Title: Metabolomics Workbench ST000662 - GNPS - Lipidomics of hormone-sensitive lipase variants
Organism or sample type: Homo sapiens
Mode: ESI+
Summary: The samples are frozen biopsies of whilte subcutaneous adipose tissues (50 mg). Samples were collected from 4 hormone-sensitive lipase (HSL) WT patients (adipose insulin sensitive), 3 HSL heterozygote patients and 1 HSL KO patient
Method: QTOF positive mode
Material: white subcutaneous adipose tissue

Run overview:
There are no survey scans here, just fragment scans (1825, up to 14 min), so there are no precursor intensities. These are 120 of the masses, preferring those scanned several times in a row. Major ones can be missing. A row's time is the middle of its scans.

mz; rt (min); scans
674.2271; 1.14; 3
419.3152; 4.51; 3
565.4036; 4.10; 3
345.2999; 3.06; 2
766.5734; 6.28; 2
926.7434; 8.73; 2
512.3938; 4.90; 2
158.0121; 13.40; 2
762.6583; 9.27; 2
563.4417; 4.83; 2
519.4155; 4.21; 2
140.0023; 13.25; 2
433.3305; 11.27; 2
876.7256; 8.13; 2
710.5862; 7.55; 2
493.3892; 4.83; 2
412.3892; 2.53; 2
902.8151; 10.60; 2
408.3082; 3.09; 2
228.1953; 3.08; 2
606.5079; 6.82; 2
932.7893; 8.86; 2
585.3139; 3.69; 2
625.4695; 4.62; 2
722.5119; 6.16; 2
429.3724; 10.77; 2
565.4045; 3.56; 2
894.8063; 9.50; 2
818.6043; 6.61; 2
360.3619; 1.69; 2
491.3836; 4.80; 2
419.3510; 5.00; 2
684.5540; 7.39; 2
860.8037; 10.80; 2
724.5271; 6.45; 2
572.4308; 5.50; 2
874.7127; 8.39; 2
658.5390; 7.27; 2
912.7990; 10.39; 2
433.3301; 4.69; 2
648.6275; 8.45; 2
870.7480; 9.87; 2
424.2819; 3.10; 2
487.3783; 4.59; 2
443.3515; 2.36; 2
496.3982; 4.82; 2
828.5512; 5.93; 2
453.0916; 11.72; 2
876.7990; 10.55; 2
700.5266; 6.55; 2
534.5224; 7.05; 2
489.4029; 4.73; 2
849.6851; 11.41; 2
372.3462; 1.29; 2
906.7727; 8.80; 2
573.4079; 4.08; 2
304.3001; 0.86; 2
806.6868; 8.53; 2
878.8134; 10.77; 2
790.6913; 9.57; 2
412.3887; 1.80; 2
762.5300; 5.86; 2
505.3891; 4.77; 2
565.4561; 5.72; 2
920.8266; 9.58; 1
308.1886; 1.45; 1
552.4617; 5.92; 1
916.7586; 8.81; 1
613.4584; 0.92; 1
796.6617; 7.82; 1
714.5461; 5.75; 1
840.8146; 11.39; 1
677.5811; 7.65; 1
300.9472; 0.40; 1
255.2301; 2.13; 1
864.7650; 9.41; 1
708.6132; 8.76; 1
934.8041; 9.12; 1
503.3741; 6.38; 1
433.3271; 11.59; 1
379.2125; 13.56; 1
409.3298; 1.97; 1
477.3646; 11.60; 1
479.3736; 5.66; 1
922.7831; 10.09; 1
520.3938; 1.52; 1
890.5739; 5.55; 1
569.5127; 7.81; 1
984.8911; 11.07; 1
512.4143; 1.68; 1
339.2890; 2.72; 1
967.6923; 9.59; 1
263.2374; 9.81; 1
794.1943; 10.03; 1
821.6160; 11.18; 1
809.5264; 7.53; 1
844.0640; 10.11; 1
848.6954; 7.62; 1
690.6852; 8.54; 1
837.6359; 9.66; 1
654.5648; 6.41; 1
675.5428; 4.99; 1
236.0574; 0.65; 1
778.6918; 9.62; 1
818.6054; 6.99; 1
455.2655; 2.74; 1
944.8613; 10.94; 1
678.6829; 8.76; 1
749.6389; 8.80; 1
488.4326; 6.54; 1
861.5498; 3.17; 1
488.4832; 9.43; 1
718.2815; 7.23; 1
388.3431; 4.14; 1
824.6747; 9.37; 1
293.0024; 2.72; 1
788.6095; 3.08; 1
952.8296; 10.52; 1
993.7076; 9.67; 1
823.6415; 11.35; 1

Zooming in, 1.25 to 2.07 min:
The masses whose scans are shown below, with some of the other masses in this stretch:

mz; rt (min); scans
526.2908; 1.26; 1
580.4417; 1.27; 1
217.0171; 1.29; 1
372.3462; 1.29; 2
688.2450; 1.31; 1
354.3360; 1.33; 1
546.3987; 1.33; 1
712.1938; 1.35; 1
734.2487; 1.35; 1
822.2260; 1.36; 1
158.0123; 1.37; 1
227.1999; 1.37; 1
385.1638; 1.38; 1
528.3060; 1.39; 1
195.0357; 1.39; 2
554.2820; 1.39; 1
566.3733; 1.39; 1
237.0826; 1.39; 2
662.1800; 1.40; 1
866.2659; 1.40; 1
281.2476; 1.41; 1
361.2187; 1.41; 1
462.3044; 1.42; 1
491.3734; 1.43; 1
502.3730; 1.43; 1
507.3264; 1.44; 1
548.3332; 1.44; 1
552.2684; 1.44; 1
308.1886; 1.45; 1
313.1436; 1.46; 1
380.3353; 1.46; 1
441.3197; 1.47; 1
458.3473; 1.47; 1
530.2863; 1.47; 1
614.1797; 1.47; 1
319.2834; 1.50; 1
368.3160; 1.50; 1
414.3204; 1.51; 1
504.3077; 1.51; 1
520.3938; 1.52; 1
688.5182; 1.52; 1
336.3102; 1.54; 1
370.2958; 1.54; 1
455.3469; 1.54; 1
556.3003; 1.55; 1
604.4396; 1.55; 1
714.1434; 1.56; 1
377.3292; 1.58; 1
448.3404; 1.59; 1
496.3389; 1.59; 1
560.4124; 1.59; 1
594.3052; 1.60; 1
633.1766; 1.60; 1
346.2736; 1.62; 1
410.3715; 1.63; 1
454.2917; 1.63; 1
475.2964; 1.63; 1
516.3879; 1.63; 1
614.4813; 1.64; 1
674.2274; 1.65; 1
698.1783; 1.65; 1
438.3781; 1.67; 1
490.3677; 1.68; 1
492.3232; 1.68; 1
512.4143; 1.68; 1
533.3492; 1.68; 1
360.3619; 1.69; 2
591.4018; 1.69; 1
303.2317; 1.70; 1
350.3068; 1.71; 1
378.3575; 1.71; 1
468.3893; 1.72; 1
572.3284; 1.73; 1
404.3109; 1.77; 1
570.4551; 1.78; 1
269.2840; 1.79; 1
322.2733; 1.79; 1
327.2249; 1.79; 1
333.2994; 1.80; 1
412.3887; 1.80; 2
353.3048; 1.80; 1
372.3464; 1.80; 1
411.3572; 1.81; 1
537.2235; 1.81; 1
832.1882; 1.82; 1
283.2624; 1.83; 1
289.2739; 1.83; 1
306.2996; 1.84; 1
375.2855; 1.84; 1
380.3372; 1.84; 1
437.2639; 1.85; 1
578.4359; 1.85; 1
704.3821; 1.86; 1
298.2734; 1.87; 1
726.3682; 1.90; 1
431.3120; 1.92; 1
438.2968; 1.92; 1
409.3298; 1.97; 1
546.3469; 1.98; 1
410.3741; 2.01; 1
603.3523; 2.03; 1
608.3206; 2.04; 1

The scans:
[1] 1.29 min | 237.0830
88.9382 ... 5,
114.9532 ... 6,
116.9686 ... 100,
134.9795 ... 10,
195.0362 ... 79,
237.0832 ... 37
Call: Likely inorganic or metal-containing ion. Estimated probability 0.93.

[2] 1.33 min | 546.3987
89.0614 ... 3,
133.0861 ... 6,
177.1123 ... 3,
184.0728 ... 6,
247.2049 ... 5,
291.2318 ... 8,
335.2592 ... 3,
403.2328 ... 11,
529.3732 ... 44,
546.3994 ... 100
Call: Ion C29H56NO8+, likely [M+NH4]+ of C29H52O8; structure open. Estimated probability 0.99. Likely class: Benzene and substituted derivatives.
Structure candidates for C29H52O8 [M+NH4]+, most likely first: 0.31 CCCCCCC(C)(C)c1ccc(OCCOCCOCCOCCOCCOCCOCCO)cc1; 0.15 CCCCCCCCCc1ccc(OCCOCCOCCOCCOCCOCCOCCO)cc1; 0.05 CCC(C)CCC(CC)c1ccc(OCCOCCOCCOCCOCCOCCOCCO)cc1; 0.04 CC(C)CCCCCCc1ccc(OCCOCCOCCOCCOCCOCCOCCO)cc1; 0.45 other
Peak formulas, by exact mass: 546.3994 C29H56NO8+ precursor; 529.3732 C29H53O8+; 403.2328 C20H35O8+; 291.2318 C19H31O2+; 247.2049 C17H27O+

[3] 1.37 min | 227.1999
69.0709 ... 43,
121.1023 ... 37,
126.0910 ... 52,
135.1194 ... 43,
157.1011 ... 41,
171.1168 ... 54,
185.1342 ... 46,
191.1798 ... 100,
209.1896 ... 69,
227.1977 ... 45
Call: Composition C14H27O2+; not identified further.

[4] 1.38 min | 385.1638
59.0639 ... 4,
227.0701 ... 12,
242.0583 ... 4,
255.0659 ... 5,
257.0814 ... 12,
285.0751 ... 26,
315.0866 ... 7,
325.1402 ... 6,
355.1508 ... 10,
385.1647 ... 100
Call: Tentatively Wuweizisu C, COc1c2c(cc3c1-c1c(cc4c(c1OC)OCO4)CC(C)C(C)C3)OCO2 (C22H24O6, [M+H]+). Estimated probability 0.58. Likely class: Tannins.
Structure candidates for C22H24O6 [M+H]+, most likely first: 0.58 Wuweizisu C, COc1c2c(cc3c1-c1c(cc4c(c1OC)OCO4)CC(C)C(C)C3)OCO2; 0.04 COc1cc2c(c3c1OCO3)-c1c(cc(OC)c3c1OCO3)CC(C)C(C)C2; 0.38 other
Peak formulas, by exact mass: 385.1647 C22H25O6+ precursor; 315.0866 C17H15O6+; 285.0751 C16H13O5+; 257.0814 C15H13O4+; 255.0659 C15H11O4+; 242.0583 C14H10O4+•; 227.0701 C14H11O3+

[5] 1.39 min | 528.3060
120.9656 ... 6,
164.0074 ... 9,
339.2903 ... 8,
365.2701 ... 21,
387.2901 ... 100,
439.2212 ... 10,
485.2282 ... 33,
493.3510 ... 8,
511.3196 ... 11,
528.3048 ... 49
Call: Fragments are those of a lysophosphatidylethanolamine. Mass fits LPE 22:5, C27H46NO7P, as [M+H]+.
Peak formulas, by exact mass: 528.3048 C27H47NO7P+ precursor; 387.2901 C25H39O3+; 365.2701 C22H37O4+; 339.2903 C21H39O3+

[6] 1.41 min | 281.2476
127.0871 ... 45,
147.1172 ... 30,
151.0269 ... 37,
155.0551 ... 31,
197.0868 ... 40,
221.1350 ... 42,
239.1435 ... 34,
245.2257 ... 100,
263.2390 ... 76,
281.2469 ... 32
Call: Composition C18H33O2+; not identified further. Much of the strong signal is not assigned to this ion.

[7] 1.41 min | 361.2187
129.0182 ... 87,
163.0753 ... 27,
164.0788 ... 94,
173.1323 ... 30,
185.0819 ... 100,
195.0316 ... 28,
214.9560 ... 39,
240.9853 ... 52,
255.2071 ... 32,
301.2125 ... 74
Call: Ion formula probably C18H33O7+. This scan alone may not settle the call.

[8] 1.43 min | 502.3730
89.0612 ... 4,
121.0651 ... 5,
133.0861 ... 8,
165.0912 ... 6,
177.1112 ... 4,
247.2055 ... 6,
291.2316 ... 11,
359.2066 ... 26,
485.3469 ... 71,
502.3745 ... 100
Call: Ion C27H52NO7+, likely [M+NH4]+ of C27H48O7; structure open. Estimated probability 0.90. Likely class: Benzene and substituted derivatives.
Structure candidates for C27H48O7 [M+NH4]+, most likely first: 0.13 CCCCCCC(C)(C)c1ccc(OCCOCCOCCOCCOCCOCCO)cc1; 0.12 CCCCCCCCCc1ccc(OCCOCCOCCOCCOCCOCCO)cc1; 0.75 other
Peak formulas, by exact mass: 502.3745 C27H52NO7+ precursor; 485.3469 C27H49O7+; 359.2066 C18H31O7+; 247.2055 C17H27O+; 165.0912 C10H13O2+; 121.0651 C8H9O+

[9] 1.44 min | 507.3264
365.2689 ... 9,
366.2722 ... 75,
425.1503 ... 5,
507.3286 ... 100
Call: Elutes with scan 8, and together they fit one molecule, C27H48O7, as [M+NH4]+ there and [M+Na]+ here. The ion is then C27H48NaO7+.

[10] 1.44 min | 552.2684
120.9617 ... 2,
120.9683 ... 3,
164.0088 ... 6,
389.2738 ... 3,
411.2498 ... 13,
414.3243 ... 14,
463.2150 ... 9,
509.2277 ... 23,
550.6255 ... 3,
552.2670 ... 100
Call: Ion formula probably C26H44NNaO8P+.
Peak formulas, by exact mass: 552.2670 C26H44NNaO8P+ precursor; 509.2277 C24H39NaO8P+; 414.3243 C23H44NO5+; 411.2498 C24H36NaO4+; 164.0088 C2H8NNaO4P+; 120.9683 C2H2O4P+

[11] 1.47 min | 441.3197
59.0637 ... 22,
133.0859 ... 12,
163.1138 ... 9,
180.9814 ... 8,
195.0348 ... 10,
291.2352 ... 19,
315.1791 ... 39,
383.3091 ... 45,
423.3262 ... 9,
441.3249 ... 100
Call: Composition C25H45O6+; not identified further. This ion alone may not settle the call.

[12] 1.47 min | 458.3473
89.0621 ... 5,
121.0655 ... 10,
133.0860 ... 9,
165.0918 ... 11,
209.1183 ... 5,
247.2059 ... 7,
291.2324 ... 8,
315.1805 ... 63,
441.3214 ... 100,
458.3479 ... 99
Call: Ion C25H48NO6+, likely [M+NH4]+ of C25H44O6; structure open. Estimated probability 0.99.
Structure candidates for C25H44O6 [M+NH4]+, most likely first: 0.50 CCCCCCC(C)(C)c1ccc(OCCOCCOCCOCCOCCO)cc1; 0.06 CCCCCCCCCc1ccc(OCCOCCOCCOCCOCCO)cc1; 0.04 CCC(C)CCC(CC)c1ccc(OCCOCCOCCOCCOCCO)cc1; 0.04 CCCCCC(C)(CC)c1ccc(OCCOCCOCCOCCOCCO)cc1; 0.36 other
Peak formulas, by exact mass: 458.3479 C25H48NO6+ precursor; 441.3214 C25H45O6+; 315.1805 C16H27O6+; 247.2059 C17H27O+; 209.1183 C12H17O3+; 165.0918 C10H13O2+; 121.0655 C8H9O+

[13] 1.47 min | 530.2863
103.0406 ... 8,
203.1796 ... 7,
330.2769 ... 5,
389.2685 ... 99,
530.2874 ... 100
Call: Composition C26H45NO8P+; not identified further. Estimated probability 0.97. Likely class: Glycerophospholipids.
Peak formulas, by exact mass: 530.2874 C26H45NO8P+ precursor; 389.2685 C24H37O4+; 203.1796 C15H23+

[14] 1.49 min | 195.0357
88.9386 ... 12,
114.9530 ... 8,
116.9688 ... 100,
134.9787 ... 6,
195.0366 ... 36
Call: Likely inorganic or metal-containing ion. Estimated probability 0.80.

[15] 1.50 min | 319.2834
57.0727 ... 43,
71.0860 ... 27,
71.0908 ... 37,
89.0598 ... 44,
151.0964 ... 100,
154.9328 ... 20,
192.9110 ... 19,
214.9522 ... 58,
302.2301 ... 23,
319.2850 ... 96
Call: Ion C18H39O4+, likely [M+H]+ of C18H38O4; structure open.

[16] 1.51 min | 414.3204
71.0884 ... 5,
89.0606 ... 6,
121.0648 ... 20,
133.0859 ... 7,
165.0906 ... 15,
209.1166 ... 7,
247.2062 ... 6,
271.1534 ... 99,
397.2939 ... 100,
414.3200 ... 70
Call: Composition C23H44NO5+; not identified further. Estimated probability 1.00.
Peak formulas, by exact mass: 414.3200 C23H44NO5+ precursor; 397.2939 C23H41O5+; 271.1534 C14H23O5+; 209.1166 C12H17O3+; 165.0906 C10H13O2+; 121.0648 C8H9O+

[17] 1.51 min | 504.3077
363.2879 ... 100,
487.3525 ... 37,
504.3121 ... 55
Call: lysophosphatidylethanolamine; LPE 20:3; C25H46NO7P; [M+H]+. The chain is known only by its carbons and double bonds.
Peak formulas, by exact mass: 504.3121 C25H47NO7P+ precursor; 363.2879 C23H39O3+

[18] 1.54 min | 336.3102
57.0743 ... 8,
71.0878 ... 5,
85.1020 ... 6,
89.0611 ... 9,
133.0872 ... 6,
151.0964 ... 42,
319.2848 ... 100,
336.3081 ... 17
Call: Appears at about the same time as scan 15, and the two masses fit one molecule, C18H38O4, as [M+H]+ there and [M+NH4]+ here. Tentatively Triethylene Glycol Monododecyl Ether, CCCCCCCCCCCCOCCOCCOCCO or a related isomer (C18H38O4, [M+NH4]+). Estimated probability 0.66.
Peak formulas, by exact mass: 336.3081 C18H42NO4+ precursor; 319.2848 C18H39O4+; 151.0964 C6H15O4+; 85.1020 C6H13+

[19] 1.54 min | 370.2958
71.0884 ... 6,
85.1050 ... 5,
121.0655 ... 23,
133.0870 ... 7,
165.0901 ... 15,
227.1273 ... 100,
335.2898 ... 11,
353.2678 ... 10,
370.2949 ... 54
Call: Ion C21H40NO4+, likely [M+NH4]+ of C21H36O4; structure open. Estimated probability 0.95. Likely class: Phenol ethers.
Structure candidates for C21H36O4 [M+NH4]+, most likely first: 0.29 CCCCCCC(C)(C)c1ccc(OCCOCCOCCO)cc1; 0.71 other
Peak formulas, by exact mass: 370.2949 C21H40NO4+ precursor; 353.2678 C21H37O4+; 227.1273 C12H19O4+; 165.0901 C10H13O2+; 121.0655 C8H9O+

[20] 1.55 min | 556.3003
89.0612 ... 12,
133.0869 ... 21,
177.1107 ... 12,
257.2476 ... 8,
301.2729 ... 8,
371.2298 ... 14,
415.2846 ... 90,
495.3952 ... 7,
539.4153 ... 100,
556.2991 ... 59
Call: Neutral losses: C2H8NO4P to 415.2846. By mass alone: 133.0869 C6H13O3+. Possible markers: 133.0869 (polyethylene glycol unit).

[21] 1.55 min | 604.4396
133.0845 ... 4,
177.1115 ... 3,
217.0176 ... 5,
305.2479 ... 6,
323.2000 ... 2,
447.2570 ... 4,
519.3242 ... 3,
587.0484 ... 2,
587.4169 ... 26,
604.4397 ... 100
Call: Ion C32H62NO9+, likely [M+NH4]+ of C32H58O9; structure open. Estimated probability 0.92.
Structure candidates for C32H58O9 [M+NH4]+, most likely first: 0.13 CCCCCCCCCCc1ccc(OCCOCCOCCOCCOCCOCCOCCOCCO)cc1 (in silico); 0.87 other
Peak formulas, by exact mass: 604.4397 C32H62NO9+ precursor; 587.4169 C32H59O9+; 447.2570 C22H39O9+; 323.2000 C22H27O2+; 305.2479 C20H33O2+

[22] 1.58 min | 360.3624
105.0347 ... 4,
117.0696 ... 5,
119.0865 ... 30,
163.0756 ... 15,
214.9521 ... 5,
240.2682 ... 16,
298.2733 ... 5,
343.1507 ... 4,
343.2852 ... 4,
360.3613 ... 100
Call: Composition C25H46N+; not identified further. Estimated probability 0.97. Likely class: Benzene and substituted derivatives.
Peak formulas, by exact mass: 360.3613 C25H46N+ precursor; 240.2682 C16H34N+; 119.0865 C9H11+; 117.0696 C9H9+

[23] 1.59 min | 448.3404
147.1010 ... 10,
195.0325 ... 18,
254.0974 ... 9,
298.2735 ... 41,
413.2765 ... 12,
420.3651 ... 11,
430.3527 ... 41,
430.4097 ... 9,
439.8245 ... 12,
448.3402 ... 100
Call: Ion formula probably C27H46NO4+.

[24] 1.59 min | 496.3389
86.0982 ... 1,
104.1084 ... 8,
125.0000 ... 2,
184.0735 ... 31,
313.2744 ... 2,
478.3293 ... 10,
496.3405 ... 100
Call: Lipid: LPC 16:0 (C24H50NO7P, [M+H]+). Branching and the place of the chain on the backbone are not determined.
Peak formulas, by exact mass: 496.3405 C24H51NO7P+ precursor; 478.3293 C24H49NO6P+; 313.2744 C19H37O3+; 184.0735 C5H15NO4P+; 125.0000 C2H6O4P+

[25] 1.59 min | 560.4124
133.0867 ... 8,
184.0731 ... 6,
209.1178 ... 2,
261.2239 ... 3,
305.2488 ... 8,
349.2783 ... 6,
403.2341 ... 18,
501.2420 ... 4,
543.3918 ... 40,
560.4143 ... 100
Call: Ion C30H58NO8+, likely [M+NH4]+ of C30H54O8; structure open. Estimated probability 0.92.
Peak formulas, by exact mass: 560.4143 C30H58NO8+ precursor; 543.3918 C30H55O8+; 403.2341 C20H35O8+; 305.2488 C20H33O2+; 209.1178 C12H17O3+

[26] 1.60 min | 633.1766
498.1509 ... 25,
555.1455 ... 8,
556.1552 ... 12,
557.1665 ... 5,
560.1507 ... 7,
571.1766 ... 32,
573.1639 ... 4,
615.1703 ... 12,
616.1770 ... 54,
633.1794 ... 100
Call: Formula candidates: C23H38O18P+, score 0.10. Neutral losses: H2O to 615.1703.

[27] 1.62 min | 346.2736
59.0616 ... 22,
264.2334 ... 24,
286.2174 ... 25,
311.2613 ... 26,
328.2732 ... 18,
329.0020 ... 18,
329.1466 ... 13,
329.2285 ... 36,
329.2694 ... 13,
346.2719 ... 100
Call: Ion formula probably C22H36NO2+.

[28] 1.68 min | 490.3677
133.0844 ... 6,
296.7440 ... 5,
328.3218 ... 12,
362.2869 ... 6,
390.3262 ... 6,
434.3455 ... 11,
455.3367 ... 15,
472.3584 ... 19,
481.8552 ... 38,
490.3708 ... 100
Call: Ion formula probably C24H53NNaO7+. This ion alone may not settle the call.

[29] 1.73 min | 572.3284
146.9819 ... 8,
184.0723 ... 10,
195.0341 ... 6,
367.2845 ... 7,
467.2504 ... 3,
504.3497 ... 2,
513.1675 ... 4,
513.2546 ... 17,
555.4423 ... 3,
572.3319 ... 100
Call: Ion formula probably C27H52NNaO8P+.

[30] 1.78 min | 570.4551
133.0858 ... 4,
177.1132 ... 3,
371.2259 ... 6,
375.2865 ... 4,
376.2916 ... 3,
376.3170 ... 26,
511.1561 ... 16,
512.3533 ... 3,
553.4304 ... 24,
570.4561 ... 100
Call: Ion formula probably C29H64NO9+. The call may need more than this one scan. Estimated probability 0.54.
Peak formulas, by exact mass: 570.4561 C29H64NO9+ precursor; 553.4304 C29H61O9+; 371.2259 C16H35O9+; 177.1132 C8H17O4+; 133.0858 C6H13O3+

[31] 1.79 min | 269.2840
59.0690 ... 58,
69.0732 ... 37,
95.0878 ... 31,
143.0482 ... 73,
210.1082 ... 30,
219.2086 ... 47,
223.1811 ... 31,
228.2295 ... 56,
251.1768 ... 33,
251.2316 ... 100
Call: No confident match or formula.

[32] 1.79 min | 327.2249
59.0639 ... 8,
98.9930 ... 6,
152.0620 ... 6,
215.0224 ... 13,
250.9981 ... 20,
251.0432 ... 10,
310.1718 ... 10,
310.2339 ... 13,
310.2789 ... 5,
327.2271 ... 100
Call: No confident match or formula.

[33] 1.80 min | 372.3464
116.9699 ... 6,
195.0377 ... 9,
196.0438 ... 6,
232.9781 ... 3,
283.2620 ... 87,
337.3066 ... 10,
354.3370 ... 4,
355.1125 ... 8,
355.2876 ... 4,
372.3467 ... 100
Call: Formula candidates: C22H46NO3+, score 0.81. Top candidate: [M+H]+ of C22H45NO3. If C22H46NO3+: assigned product ions: 354.3370 C22H44NO2+, 283.2620 C18H35O2+.

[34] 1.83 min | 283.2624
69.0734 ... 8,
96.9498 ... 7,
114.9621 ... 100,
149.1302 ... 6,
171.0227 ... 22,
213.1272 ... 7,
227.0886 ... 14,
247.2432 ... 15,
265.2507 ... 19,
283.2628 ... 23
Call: Composition C18H35O2+; not identified further. Much of the strong signal is not assigned to this ion.

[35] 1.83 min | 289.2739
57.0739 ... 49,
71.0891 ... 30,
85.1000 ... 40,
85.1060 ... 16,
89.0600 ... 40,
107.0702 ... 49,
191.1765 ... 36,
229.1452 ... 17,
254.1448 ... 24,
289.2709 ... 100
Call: By mass alone: 107.0702 C4H11O3+, 89.0600 C4H9O2+. Possible markers: 89.0600 (polyethylene glycol unit).

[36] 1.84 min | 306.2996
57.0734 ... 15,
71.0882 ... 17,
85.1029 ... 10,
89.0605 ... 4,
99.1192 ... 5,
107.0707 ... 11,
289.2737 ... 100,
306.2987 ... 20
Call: Neutral losses: NH3 to 289.2737. By mass alone: 107.0707 C4H11O3+.

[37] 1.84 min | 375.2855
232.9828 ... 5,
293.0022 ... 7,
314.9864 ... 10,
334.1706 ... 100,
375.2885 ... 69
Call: Composition C22H40NaO3+; not identified further. This ion alone may not settle the call. Much of the strong signal is not assigned to this ion.

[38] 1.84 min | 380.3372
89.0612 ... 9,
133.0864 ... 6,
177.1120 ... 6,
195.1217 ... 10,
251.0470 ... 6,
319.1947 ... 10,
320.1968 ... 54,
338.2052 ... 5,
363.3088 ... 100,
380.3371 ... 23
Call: [M+NH4]+ of C20H42O5; probably 3,6,9,12-Tetraoxatetracosan-1-ol, CCCCCCCCCCCCOCCOCCOCCOCCO or a near isomer. Estimated probability 0.74.
Peak formulas, by exact mass: 380.3371 C20H46NO5+ precursor; 363.3088 C20H43O5+; 195.1217 C8H19O5+

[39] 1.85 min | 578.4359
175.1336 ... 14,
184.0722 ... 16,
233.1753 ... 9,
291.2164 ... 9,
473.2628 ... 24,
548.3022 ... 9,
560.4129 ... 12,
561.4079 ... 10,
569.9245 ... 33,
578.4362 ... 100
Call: Unknown.

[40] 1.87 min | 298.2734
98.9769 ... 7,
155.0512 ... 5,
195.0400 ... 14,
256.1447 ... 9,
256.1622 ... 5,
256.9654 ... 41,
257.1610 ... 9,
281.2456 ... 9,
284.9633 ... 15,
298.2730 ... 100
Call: Composition C18H36NO2+; not identified further.

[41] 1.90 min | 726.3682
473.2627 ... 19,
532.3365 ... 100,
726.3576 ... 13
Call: Formula candidates: C36H56NO14+, score 0.09.

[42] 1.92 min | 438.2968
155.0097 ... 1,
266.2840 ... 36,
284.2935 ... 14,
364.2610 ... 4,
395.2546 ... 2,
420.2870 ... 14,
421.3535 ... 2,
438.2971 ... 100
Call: C21H44NO6P, seen as [M+H]+: LPE O-16:1.
Peak formulas, by exact mass: 438.2971 C21H45NO6P+ precursor; 420.2870 C21H43NO5P+; 364.2610 C18H39NO4P+; 284.2935 C18H38NO+; 266.2840 C18H36N+; 155.0097 C3H8O5P+

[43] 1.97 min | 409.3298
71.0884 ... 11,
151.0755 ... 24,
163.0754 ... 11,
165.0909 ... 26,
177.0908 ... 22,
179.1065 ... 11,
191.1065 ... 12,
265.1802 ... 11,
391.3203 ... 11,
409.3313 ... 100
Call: Precursor ion composition C25H45O4+; no structure assigned.
Peak formulas, by exact mass: 409.3313 C25H45O4+ precursor; 391.3203 C25H43O3+; 265.1802 C16H25O3+; 191.1065 C12H15O2+; 179.1065 C11H15O2+; 177.0908 C11H13O2+; 165.0909 C10H13O2+; 163.0754 C10H11O2+; 151.0755 C9H11O2+

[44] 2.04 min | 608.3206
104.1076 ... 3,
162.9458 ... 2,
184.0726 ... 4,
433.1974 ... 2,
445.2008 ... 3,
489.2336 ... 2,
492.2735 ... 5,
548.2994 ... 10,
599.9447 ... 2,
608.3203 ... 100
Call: Neutral losses: C2H4O2 to 548.2994. By mass alone: 104.1076 C5H14NO+. Possible markers: 104.1076 (choline).

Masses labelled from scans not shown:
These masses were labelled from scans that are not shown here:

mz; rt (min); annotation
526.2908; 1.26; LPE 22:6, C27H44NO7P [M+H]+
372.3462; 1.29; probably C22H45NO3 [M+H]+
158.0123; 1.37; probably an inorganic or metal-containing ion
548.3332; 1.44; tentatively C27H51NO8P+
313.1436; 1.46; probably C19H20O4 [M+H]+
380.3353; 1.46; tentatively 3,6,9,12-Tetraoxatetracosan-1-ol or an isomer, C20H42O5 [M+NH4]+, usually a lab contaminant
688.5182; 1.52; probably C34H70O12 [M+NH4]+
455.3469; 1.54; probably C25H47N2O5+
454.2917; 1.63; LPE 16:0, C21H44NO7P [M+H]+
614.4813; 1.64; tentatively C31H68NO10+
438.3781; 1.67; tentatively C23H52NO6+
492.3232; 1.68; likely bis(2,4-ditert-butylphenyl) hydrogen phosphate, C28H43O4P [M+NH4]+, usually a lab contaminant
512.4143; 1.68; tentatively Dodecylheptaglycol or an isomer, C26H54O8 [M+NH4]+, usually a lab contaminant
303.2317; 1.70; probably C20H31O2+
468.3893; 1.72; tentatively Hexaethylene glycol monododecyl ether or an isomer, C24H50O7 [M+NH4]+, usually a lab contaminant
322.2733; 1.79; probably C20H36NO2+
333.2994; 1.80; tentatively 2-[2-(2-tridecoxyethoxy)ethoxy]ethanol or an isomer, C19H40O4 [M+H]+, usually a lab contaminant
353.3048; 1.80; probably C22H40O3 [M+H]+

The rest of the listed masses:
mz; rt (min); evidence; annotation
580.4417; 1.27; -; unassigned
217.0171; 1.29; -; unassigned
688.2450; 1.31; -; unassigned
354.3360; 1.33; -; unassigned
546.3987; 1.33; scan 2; probably C29H52O8 [M+NH4]+, in a PEG-type series, so probably a contaminant
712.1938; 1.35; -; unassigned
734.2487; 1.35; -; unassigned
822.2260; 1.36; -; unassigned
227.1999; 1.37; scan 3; probably C14H27O2+
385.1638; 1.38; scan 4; tentatively Wuweizisu C, C22H24O6 [M+H]+
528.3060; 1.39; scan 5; LPE 22:5, C27H46NO7P [M+H]+
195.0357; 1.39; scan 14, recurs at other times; probably an inorganic or metal-containing ion (perhaps background, or a peak's tail)
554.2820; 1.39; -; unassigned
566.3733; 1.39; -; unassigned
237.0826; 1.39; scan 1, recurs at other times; probably an inorganic or metal-containing ion (perhaps background, or a peak's tail)
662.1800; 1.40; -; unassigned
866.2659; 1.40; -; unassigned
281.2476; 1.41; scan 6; probably C18H33O2+ (the spectrum may be mixed)
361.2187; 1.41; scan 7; tentatively C18H33O7+
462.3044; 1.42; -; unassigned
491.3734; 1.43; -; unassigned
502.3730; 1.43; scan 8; probably C27H48O7 [M+NH4]+, in a PEG-type series, so probably a contaminant
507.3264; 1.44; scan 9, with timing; probably [M+Na]+ of the molecule that gives 502.3730 (C27H48O7), in a PEG-type series, so probably a contaminant
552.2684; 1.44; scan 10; tentatively C26H44NNaO8P+
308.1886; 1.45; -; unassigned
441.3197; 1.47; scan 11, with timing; probably [M+H]+ of the molecule that gives 458.3473 (C25H44O6), in a PEG-type series, so probably a contaminant
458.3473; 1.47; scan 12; probably C25H44O6 [M+NH4]+, in a PEG-type series, so probably a contaminant
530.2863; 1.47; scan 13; C26H45NO8P+
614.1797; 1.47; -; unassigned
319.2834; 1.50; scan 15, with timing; probably [M+H]+ of the molecule that gives 336.3102 (tentatively Triethylene Glycol Monododecyl Ether or an isomer), usually a lab contaminant
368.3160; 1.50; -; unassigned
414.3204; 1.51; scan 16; C23H44NO5+, in a PEG-type series, so probably a contaminant
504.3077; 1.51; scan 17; LPE 20:3, C25H46NO7P [M+H]+
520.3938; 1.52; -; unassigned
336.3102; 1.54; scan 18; tentatively Triethylene Glycol Monododecyl Ether or an isomer, C18H38O4 [M+NH4]+, usually a lab contaminant
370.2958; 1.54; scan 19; probably C21H36O4 [M+NH4]+, in a PEG-type series, so probably a contaminant
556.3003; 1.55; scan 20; unassigned
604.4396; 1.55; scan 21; probably C32H58O9 [M+NH4]+
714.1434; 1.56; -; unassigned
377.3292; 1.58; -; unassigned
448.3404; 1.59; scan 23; tentatively C27H46NO4+
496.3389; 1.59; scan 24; LPC 16:0, C24H50NO7P [M+H]+
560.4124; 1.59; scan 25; probably C30H54O8 [M+NH4]+
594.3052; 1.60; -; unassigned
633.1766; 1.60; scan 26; unassigned
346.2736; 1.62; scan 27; tentatively C22H36NO2+
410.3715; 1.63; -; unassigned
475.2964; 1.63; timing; probably [M+H]+ of the molecule that gives 492.3232 (C28H43O4P), usually a lab contaminant
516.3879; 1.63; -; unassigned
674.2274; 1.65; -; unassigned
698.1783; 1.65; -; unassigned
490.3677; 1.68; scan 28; tentatively C24H53NNaO7+
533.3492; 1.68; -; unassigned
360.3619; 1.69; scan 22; C25H46N+
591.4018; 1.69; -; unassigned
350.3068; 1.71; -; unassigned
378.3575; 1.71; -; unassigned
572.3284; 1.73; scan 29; tentatively C27H52NNaO8P+
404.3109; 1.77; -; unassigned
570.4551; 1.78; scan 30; tentatively C29H64NO9+
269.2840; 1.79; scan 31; unassigned
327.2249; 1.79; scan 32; unassigned
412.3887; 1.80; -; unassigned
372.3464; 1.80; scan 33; unassigned
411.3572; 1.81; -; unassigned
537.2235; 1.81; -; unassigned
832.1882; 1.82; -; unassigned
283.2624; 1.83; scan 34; probably C18H35O2+ (the spectrum may be mixed)
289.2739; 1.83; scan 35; unassigned
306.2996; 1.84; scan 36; unassigned
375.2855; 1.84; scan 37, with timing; probably [M+Na]+ of the molecule that gives 353.3048 (C22H40O3)
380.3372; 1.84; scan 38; likely 3,6,9,12-Tetraoxatetracosan-1-ol or an isomer, C20H42O5 [M+NH4]+, usually a lab contaminant
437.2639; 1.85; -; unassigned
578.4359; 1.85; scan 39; unassigned
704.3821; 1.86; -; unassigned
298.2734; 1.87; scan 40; probably C18H36NO2+
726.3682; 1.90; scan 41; unassigned
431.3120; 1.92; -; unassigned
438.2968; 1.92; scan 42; putatively LPE O-16:1, C21H44NO6P [M+H]+
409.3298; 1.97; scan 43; C25H45O4+
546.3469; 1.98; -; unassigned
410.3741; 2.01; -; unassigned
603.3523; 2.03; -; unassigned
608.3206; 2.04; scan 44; unassigned

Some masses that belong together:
- At 1.43 min, 2 masses probably come from one molecule, C27H48O7, in a PEG-type series, so probably a contaminant: 502.3730 [M+NH4]+ and 507.3264 [M+Na]+.
- At 1.47 min, 2 masses probably come from one molecule, C25H44O6, in a PEG-type series, so probably a contaminant: 458.3473 [M+NH4]+ and 441.3197 [M+H]+.
- At 1.54 min, 2 masses probably come from one molecule, tentatively Triethylene Glycol Monododecyl Ether or an isomer (C18H38O4), usually a lab contaminant: 336.3102 [M+NH4]+ and 319.2834 [M+H]+.
- At 1.68 min, 2 masses probably come from one molecule, likely bis(2,4-ditert-butylphenyl) hydrogen phosphate (C28H43O4P), usually a lab contaminant: 492.3232 [M+NH4]+ and 475.2964 [M+H]+.
- At 1.80 min, 2 masses probably come from one molecule, C22H40O3: 353.3048 [M+H]+ and 375.2855 [M+Na]+.